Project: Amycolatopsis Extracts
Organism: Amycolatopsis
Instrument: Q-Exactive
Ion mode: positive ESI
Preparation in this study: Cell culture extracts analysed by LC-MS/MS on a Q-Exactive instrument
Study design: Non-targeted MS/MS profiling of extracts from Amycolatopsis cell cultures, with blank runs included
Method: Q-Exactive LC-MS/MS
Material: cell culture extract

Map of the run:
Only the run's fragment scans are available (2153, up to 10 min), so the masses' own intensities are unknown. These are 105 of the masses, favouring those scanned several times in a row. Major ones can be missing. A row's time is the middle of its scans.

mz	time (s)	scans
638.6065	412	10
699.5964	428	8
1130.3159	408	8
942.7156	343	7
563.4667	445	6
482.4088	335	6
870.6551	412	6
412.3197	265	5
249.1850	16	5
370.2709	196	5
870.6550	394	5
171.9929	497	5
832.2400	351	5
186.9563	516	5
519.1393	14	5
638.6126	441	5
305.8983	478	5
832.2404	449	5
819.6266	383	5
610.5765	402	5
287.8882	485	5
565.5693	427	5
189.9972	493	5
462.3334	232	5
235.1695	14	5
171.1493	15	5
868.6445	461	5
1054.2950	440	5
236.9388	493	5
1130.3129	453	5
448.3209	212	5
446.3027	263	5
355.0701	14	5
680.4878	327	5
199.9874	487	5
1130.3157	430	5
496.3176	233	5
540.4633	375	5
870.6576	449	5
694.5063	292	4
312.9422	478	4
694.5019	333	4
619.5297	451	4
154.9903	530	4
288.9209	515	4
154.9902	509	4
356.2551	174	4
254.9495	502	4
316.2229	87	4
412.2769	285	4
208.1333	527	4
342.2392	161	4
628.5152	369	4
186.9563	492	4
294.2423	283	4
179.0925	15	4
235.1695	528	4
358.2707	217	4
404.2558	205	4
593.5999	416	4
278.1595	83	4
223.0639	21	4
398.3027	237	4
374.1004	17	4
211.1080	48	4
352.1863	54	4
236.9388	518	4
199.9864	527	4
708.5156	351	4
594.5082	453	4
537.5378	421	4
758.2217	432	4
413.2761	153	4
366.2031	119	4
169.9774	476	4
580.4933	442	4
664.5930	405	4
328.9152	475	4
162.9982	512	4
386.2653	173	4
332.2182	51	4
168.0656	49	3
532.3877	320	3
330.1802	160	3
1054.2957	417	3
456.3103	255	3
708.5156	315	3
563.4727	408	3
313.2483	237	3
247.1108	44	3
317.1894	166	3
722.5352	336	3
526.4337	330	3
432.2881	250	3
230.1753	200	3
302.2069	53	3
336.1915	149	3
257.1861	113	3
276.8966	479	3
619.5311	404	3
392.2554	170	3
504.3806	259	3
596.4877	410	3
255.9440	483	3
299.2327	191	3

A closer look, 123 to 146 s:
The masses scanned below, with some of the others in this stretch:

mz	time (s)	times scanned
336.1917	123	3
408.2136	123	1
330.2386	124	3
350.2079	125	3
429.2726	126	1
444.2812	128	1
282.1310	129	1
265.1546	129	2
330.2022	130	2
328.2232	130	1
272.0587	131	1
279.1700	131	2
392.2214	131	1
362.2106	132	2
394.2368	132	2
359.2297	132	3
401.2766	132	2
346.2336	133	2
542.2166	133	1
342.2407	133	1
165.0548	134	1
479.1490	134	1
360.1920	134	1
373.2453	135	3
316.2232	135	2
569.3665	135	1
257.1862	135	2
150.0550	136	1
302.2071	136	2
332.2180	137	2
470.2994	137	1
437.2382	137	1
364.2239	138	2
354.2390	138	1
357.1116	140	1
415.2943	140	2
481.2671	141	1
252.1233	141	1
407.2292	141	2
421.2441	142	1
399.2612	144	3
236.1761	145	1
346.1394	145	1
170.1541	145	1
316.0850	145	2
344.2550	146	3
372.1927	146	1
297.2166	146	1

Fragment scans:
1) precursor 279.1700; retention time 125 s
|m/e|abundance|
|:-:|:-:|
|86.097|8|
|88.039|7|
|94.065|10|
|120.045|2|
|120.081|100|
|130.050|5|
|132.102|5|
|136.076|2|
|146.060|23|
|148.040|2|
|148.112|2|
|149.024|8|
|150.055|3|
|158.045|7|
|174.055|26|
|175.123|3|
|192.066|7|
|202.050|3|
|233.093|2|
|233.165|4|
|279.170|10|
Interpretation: Likely formula C15H22N2O3 ([M+H]+, ion C15H23N2O3+).
Annotated peaks: 279.170 = C15H23N2O3+ precursor | 233.165 = C14H21N2O+ (CH2O2 lost) | 192.066 = C10H10NO3+ (C5H13N lost) | 149.024 = C8H5O3+ | 146.060 = C9H8NO+ | 132.102 = C6H14NO2+ | 130.050 = C5H8NO3+ | 120.081 = C8H10N+ | 94.065 = C6H8N+ | 88.039 = C3H6NO2+ | 86.097 = C5H12N+

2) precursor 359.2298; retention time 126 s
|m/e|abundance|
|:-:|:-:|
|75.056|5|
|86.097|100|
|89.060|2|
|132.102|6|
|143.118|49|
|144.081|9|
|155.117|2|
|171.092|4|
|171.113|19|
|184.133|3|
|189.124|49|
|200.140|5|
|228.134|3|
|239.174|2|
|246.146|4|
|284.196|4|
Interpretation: Likely formula C16H30N4O5 ([M+H]+, ion C16H31N4O5+).
Annotated peaks: 200.140 = C9H18N3O2+ | 189.124 = C8H17N2O3+ | 171.113 = C8H15N2O2+ | 144.081 = C10H10N+ | 143.118 = C7H15N2O+ | 132.102 = C6H14NO2+ | 86.097 = C5H12N+ | 75.056 = C2H7N2O+

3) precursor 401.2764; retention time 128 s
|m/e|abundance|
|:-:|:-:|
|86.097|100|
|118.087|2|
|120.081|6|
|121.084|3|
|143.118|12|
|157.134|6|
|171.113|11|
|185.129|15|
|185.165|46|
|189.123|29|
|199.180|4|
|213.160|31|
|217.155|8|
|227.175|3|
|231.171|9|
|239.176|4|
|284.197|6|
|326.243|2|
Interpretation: Likely formula C19H36N4O5 ([M+H]+, ion C19H37N4O5+).
Annotated peaks: 284.197 = C14H26N3O3+ | 231.171 = C11H23N2O3+ | 217.155 = C10H21N2O3+ | 213.160 = C11H21N2O2+ | 199.180 = C11H23N2O+ | 189.123 = C8H17N2O3+ | 185.165 = C10H21N2O+ | 185.129 = C9H17N2O2+ | 171.113 = C8H15N2O2+ | 157.134 = C8H17N2O+ | 143.118 = C7H15N2O+ | 120.081 = C8H10N+ | 86.097 = C5H12N+

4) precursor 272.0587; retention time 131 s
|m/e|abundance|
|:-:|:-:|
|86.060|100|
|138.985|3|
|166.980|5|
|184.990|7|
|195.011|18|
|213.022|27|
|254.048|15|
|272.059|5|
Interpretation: Tentative composition C11H14NO5S+.
Annotated peaks: 272.059 = C11H14NO5S+ precursor | 254.048 = C11H12NO4S+ (H2O lost) | 213.022 = C9H9O4S+ (C2H5NO lost) | 195.011 = C9H7O3S+ (C2H7NO2 lost) | 184.990 = C7H5O4S+ (C4H9NO lost) | 86.060 = C4H8NO+

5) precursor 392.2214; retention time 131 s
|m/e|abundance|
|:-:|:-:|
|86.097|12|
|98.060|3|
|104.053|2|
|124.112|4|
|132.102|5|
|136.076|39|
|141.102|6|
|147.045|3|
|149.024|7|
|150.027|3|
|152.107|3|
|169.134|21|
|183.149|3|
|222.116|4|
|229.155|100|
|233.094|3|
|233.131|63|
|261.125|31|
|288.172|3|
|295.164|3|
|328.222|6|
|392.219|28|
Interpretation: Likely formula C17H33N3O5S ([M+H]+, ion C17H34N3O5S+). Likely class: Polypeptides.
Annotated peaks: 392.219 = C17H34N3O5S+ precursor | 328.222 = C16H30N3O4+ (CH4OS lost) | 233.131 = C10H21N2O2S+ | 229.155 = C11H21N2O3+ | 169.134 = C9H17N2O+ | 149.024 = C8H5O3+ | 141.102 = C7H13N2O+ | 136.076 = C8H10NO+ | 132.102 = C6H14NO2+ | 124.112 = C8H14N+ | 86.097 = C5H12N+

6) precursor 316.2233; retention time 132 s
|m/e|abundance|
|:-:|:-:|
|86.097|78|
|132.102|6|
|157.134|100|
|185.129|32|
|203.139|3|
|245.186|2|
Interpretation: Likely formula C15H29N3O4 ([M+H]+, ion C15H30N3O4+).
Annotated peaks: 185.129 = C9H17N2O2+ | 157.134 = C8H17N2O+ | 132.102 = C6H14NO2+ | 86.097 = C5H12N+
Structure candidates for C15H29N3O4 [M+H]+, most likely first: Ala-Ile-Ile, CCC(C)C(NC(=O)C(NC(=O)C(C)N)C(C)CC)C(=O)O: 0.08 | Ala-Ile-Leu, CCC(C)C(NC(=O)C(C)N)C(=O)NC(CC(C)C)C(=O)O: 0.06 | Ala-Leu-Ile, CCC(C)C(NC(=O)C(CC(C)C)NC(=O)C(C)N)C(=O)O: 0.05 | Ala-Leu-Leu, CC(C)CC(NC(=O)C(CC(C)C)NC(=O)C(C)N)C(=O)O: 0.03 | something else: 0.78

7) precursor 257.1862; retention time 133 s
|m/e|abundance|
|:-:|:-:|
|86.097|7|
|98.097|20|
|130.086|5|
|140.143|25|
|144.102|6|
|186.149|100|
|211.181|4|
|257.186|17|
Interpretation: Likely formula C13H24N2O3 ([M+H]+, ion C13H25N2O3+). Likely class: Carboxylic acids and derivatives.
Annotated peaks: 257.186 = C13H25N2O3+ precursor | 211.181 = C12H23N2O+ (CH2O2 lost) | 186.149 = C10H20NO2+ (C3H5NO lost) | 144.102 = C7H14NO2+ | 140.143 = C9H18N+ | 130.086 = C6H12NO2+ | 98.097 = C6H12N+ | 86.097 = C5H12N+

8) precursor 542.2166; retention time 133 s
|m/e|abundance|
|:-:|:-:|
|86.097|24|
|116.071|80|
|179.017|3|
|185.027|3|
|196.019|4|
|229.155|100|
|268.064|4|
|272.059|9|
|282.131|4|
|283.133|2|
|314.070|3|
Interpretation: Formula candidates: C24H36N3O9S+, score 0.11. Fragments with one fitting formula: 116.071 C5H10NO2+, 86.097 C5H12N+.

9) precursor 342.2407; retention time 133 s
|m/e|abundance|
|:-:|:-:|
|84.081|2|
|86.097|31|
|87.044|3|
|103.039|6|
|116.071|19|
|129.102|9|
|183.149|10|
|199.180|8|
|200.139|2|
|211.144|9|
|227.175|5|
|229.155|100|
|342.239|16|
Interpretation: diprotin A, CCC(C)C(N)C(=O)N1CCCC1C(=O)NC(C(=O)O)C(C)CC or a close isomer (C17H31N3O4, [M+H]+).
Annotated peaks: 342.239 = C17H32N3O4+ precursor | 229.155 = C11H21N2O3+ | 227.175 = C12H23N2O2+ | 211.144 = C11H19N2O2+ | 199.180 = C11H23N2O+ | 183.149 = C10H19N2O+ | 129.102 = C6H13N2O+ | 116.071 = C5H10NO2+ | 103.039 = C4H7O3+ | 86.097 = C5H12N+
Structure candidates for C17H31N3O4 [M+H]+, most likely first: diprotin A, CCC(C)C(N)C(=O)N1CCCC1C(=O)NC(C(=O)O)C(C)CC: 0.32 | Leu-Pro-Ile, CCC(C)C(NC(=O)C1CCCN1C(=O)C(N)CC(C)C)C(=O)O: 0.06 | Ile-Pro-Leu, CCC(C)C(N)C(=O)N1CCCC1C(=O)NC(CC(C)C)C(=O)O: 0.04 | Leu-Pro-Leu, CC(C)CC(N)C(=O)N1CCCC1C(=O)NC(CC(C)C)C(=O)O: 0.03 | something else: 0.55

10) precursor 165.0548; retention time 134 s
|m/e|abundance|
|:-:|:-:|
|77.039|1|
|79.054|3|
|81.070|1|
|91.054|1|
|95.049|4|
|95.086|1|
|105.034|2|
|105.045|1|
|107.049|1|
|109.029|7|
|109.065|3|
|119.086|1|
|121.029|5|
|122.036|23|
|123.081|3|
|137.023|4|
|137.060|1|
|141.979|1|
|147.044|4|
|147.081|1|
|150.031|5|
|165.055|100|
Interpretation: Composition C9H9O3+; not identified further.
Annotated peaks: 165.055 = C9H9O3+ precursor | 150.031 = C8H6O3+• | 147.044 = C9H7O2+ (H2O lost) | 137.023 = C7H5O3+ (C2H4 lost) | 122.036 = C7H6O2+• | 121.029 = C7H5O2+ (C2H4O lost) | 109.065 = C7H9O+ (C2O2 lost) | 109.029 = C6H5O2+ (C3H4O lost) | 107.049 = C7H7O+ (C2H2O2 lost) | 105.034 = C7H5O+ (C2H4O2 lost) | 95.049 = C6H7O+ (C3H2O2 lost) | 81.070 = C6H9+ (C3O3 lost) | 79.054 = C6H7+ (C3H2O3 lost)

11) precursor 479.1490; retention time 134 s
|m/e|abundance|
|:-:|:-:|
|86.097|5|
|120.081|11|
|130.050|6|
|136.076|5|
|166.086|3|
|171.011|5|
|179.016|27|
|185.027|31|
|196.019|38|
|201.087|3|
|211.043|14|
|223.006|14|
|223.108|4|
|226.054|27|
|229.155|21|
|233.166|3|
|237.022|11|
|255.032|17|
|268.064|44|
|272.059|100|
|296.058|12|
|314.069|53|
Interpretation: Formula candidates: C22H27N2O8S+, score 0.39. Fragments with one fitting formula: 130.050 C5H8NO3+, 120.081 C8H10N+, 86.097 C5H12N+.

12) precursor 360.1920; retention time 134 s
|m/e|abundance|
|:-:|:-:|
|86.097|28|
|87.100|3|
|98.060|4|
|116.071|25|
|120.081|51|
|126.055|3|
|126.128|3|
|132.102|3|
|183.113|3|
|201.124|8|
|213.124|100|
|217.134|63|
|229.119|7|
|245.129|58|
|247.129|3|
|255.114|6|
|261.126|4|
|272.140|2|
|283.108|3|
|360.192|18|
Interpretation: Likely Phe-Pro-Pro, NC(Cc1ccccc1)C(=O)N1CCCC1C(=O)N1CCCC1C(=O)O or a close isomer (C19H25N3O4, [M+H]+).
Annotated peaks: 360.192 = C19H26N3O4+ precursor | 255.114 = C15H15N2O2+ | 245.129 = C14H17N2O2+ | 229.119 = C10H17N2O4+ | 217.134 = C13H17N2O+ | 213.124 = C10H17N2O3+ | 201.124 = C9H17N2O3+ | 120.081 = C8H10N+ | 116.071 = C5H10NO2+ | 86.097 = C5H12N+

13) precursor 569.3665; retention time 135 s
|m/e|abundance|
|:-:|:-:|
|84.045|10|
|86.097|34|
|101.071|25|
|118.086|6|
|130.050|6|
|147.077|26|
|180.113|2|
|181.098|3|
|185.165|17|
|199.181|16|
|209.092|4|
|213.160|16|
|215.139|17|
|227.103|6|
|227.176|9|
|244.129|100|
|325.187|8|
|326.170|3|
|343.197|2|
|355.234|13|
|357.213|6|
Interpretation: Likely formula C27H48N6O7 ([M+H]+, ion C27H49N6O7+).
Annotated peaks: 357.213 = C16H29N4O5+ | 355.234 = C17H31N4O4+ | 325.187 = C15H25N4O4+ | 244.129 = C10H18N3O4+ | 227.176 = C12H23N2O2+ | 227.103 = C10H15N2O4+ | 215.139 = C10H19N2O3+ | 213.160 = C11H21N2O2+ | 199.181 = C11H23N2O+ | 185.165 = C10H21N2O+ | 147.077 = C5H11N2O3+ | 130.050 = C5H8NO3+ | 118.086 = C5H12NO2+ | 101.071 = C4H9N2O+ | 86.097 = C5H12N+ | 84.045 = C4H6NO+

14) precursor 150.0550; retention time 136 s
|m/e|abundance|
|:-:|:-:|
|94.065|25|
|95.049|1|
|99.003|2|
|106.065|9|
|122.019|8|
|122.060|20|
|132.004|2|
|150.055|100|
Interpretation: Composition C8H8NO2+; not identified further.
Annotated peaks: 150.055 = C8H8NO2+ precursor | 122.060 = C7H8NO+ (CO lost) | 106.065 = C7H8N+ (CO2 lost) | 94.065 = C6H8N+ (C2O2 lost)

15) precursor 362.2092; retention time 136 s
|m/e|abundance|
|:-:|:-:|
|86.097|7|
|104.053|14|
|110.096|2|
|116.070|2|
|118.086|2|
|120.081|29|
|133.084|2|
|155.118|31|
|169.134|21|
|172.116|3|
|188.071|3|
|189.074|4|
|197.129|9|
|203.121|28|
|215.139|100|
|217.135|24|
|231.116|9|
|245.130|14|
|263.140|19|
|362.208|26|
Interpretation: Likely formula C19H27N3O4 ([M+H]+, ion C19H28N3O4+).
Annotated peaks: 362.208 = C19H28N3O4+ precursor | 263.140 = C14H19N2O3+ (C5H9NO lost) | 245.130 = C14H17N2O2+ | 231.116 = C18H15+ | 215.139 = C10H19N2O3+ | 197.129 = C10H17N2O2+ | 169.134 = C9H17N2O+ | 155.118 = C8H15N2O+ | 120.081 = C8H10N+ | 86.097 = C5H12N+
Structure candidates for C19H27N3O4 [M+H]+, most likely first: Val-Pro-Phe, CC(C)C(N)C(=O)N1CCCC1C(=O)NC(Cc1ccccc1)C(=O)O: 0.49 | Val-Phe-Pro, CC(C)C(N)C(=O)NC(Cc1ccccc1)C(=O)N1CCCC1C(=O)O: 0.04 | Phe-Pro-Val, CC(C)C(NC(=O)C1CCCN1C(=O)C(N)Cc1ccccc1)C(=O)O: 0.04 | something else: 0.43

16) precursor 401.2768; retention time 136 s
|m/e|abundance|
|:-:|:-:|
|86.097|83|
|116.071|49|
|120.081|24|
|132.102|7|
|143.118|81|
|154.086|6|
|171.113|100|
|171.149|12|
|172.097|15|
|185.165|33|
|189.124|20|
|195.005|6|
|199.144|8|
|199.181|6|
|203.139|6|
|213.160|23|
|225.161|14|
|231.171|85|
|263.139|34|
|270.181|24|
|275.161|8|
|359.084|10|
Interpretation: Likely formula C19H36N4O5 ([M+H]+, ion C19H37N4O5+).
Annotated peaks: 275.161 = C12H23N2O5+ | 270.181 = C13H24N3O3+ | 231.171 = C11H23N2O3+ | 213.160 = C11H21N2O2+ | 203.139 = C9H19N2O3+ | 199.181 = C11H23N2O+ | 199.144 = C10H19N2O2+ | 189.124 = C8H17N2O3+ | 185.165 = C10H21N2O+ | 172.097 = C8H14NO3+ | 171.149 = C9H19N2O+ | 171.113 = C8H15N2O2+ | 154.086 = C8H12NO2+ | 143.118 = C7H15N2O+ | 132.102 = C6H14NO2+ | 120.081 = C8H10N+ | 116.071 = C5H10NO2+ | 86.097 = C5H12N+

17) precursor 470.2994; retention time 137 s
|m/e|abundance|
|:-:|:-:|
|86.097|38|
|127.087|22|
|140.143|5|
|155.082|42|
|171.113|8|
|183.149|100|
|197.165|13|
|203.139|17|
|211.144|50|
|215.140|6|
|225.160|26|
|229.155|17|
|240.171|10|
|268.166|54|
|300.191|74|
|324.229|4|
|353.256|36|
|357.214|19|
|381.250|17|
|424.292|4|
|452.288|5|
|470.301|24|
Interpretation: Tentative composition C22H40N5O6+.
Annotated peaks: 470.301 = C22H40N5O6+ precursor | 452.288 = C22H38N5O5+ (H2O lost) | 424.292 = C21H38N5O4+ (CH2O2 lost) | 381.250 = C19H33N4O4+ (C3H7NO2 lost) | 357.214 = C16H29N4O5+ | 353.256 = C18H33N4O3+ | 324.229 = C17H30N3O3+ | 300.191 = C14H26N3O4+ | 268.166 = C13H22N3O3+ | 240.171 = C12H22N3O2+ | 229.155 = C11H21N2O3+ | 225.160 = C12H21N2O2+ | 215.140 = C10H19N2O3+ | 211.144 = C11H19N2O2+ | 203.139 = C9H19N2O3+ | 197.165 = C11H21N2O+ | 183.149 = C10H19N2O+ | 171.113 = C8H15N2O2+ | 155.082 = C7H11N2O2+ | 140.143 = C9H18N+ | 127.087 = C6H11N2O+ | 86.097 = C5H12N+

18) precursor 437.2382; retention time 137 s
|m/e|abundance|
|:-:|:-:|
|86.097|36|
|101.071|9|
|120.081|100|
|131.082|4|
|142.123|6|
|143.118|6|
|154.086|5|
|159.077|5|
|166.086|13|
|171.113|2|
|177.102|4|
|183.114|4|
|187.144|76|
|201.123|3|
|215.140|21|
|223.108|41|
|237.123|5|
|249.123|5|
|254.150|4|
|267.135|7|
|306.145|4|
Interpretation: Likely formula C21H32N4O6 ([M+H]+, ion C21H33N4O6+).
Annotated peaks: 306.145 = C15H20N3O4+ | 267.135 = C13H19N2O4+ | 249.123 = C13H17N2O3+ | 237.123 = C12H17N2O3+ | 223.108 = C11H15N2O3+ | 215.140 = C10H19N2O3+ | 187.144 = C9H19N2O2+ | 183.114 = C9H15N2O2+ | 166.086 = C9H12NO2+ | 159.077 = C6H11N2O3+ | 154.086 = C8H12NO2+ | 143.118 = C7H15N2O+ | 142.123 = C8H16NO+ | 120.081 = C8H10N+ | 101.071 = C4H9N2O+ | 86.097 = C5H12N+

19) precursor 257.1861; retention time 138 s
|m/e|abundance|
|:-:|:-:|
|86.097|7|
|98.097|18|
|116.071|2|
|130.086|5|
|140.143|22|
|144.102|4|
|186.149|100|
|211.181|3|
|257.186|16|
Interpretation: Likely formula C13H24N2O3 ([M+H]+, ion C13H25N2O3+). Likely class: Carboxylic acids and derivatives.
Annotated peaks: 257.186 = C13H25N2O3+ precursor | 186.149 = C10H20NO2+ (C3H5NO lost) | 144.102 = C7H14NO2+ | 140.143 = C9H18N+ | 130.086 = C6H12NO2+ | 98.097 = C6H12N+ | 86.097 = C5H12N+

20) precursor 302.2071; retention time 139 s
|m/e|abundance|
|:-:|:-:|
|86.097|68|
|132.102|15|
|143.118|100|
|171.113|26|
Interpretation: Likely formula C14H27N3O4 ([M+H]+, ion C14H28N3O4+).
Annotated peaks: 171.113 = C8H15N2O2+ | 143.118 = C7H15N2O+ | 132.102 = C6H14NO2+ | 86.097 = C5H12N+
Structure candidates for C14H27N3O4 [M+H]+, most likely first: Gly-Ile-Ile, CCC(C)C(NC(=O)C(NC(=O)CN)C(C)CC)C(=O)O: 0.17 | Gly-Leu-Ile, CCC(C)C(NC(=O)C(CC(C)C)NC(=O)CN)C(=O)O: 0.05 | Gly-Ile-Leu, CCC(C)C(NC(=O)CN)C(=O)NC(CC(C)C)C(=O)O: 0.04 | something else: 0.74

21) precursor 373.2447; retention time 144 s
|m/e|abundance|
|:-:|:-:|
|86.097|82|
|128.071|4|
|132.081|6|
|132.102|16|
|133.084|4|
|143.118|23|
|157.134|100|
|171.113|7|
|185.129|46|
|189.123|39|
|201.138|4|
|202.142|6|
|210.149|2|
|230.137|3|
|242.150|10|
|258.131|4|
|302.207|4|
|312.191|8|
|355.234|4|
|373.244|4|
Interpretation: Likely formula C17H32N4O5 ([M+H]+, ion C17H33N4O5+). Likely class: Polypeptides.
Annotated peaks: 373.244 = C17H33N4O5+ precursor | 312.191 = C15H26N3O4+ (C2H7NO lost) | 242.150 = C11H20N3O3+ | 189.123 = C8H17N2O3+ | 185.129 = C9H17N2O2+ | 171.113 = C8H15N2O2+ | 157.134 = C8H17N2O+ | 143.118 = C7H15N2O+ | 132.102 = C6H14NO2+ | 132.081 = C9H10N+ | 128.071 = C6H10NO2+ | 86.097 = C5H12N+

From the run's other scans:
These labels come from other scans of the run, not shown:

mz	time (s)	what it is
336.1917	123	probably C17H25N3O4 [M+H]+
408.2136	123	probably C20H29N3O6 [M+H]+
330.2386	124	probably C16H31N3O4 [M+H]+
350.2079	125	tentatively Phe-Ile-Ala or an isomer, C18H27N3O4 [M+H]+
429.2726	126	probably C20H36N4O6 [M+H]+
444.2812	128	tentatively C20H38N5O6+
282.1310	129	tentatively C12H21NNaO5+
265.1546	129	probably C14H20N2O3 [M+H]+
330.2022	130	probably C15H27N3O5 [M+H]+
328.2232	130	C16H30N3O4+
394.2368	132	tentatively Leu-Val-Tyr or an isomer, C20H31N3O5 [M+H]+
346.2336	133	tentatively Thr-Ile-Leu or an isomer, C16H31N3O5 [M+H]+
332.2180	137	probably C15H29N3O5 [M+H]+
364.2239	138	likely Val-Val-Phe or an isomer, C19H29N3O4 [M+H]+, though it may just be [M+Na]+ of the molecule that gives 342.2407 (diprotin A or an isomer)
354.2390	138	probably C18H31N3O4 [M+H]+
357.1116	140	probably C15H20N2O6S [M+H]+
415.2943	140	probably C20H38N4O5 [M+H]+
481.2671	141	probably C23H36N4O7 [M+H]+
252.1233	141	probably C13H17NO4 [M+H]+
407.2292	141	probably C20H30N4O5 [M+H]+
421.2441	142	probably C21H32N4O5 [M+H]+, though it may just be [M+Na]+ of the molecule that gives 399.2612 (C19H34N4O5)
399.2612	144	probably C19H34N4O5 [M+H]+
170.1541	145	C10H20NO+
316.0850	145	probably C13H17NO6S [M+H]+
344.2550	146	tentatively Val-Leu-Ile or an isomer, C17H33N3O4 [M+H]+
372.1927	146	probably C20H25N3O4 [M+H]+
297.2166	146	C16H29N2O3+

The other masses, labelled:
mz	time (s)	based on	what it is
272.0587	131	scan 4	tentatively C11H14NO5S+
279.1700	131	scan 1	probably C15H22N2O3 [M+H]+
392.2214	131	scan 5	probably C17H33N3O5S [M+H]+
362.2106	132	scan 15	probably C19H27N3O4 [M+H]+
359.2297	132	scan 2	probably C16H30N4O5 [M+H]+
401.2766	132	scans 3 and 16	probably C19H36N4O5 [M+H]+
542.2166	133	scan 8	no label
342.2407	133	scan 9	diprotin A or an isomer, C17H31N3O4 [M+H]+
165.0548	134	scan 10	C9H9O3+
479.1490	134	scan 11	no label
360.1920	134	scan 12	likely Phe-Pro-Pro or an isomer, C19H25N3O4 [M+H]+
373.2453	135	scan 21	probably C17H32N4O5 [M+H]+
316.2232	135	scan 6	probably C15H29N3O4 [M+H]+
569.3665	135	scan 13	probably C27H48N6O7 [M+H]+
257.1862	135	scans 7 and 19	probably C13H24N2O3 [M+H]+
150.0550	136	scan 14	C8H8NO2+
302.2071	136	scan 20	probably C14H27N3O4 [M+H]+
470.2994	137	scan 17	tentatively C22H40N5O6+
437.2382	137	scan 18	probably C21H32N4O6 [M+H]+
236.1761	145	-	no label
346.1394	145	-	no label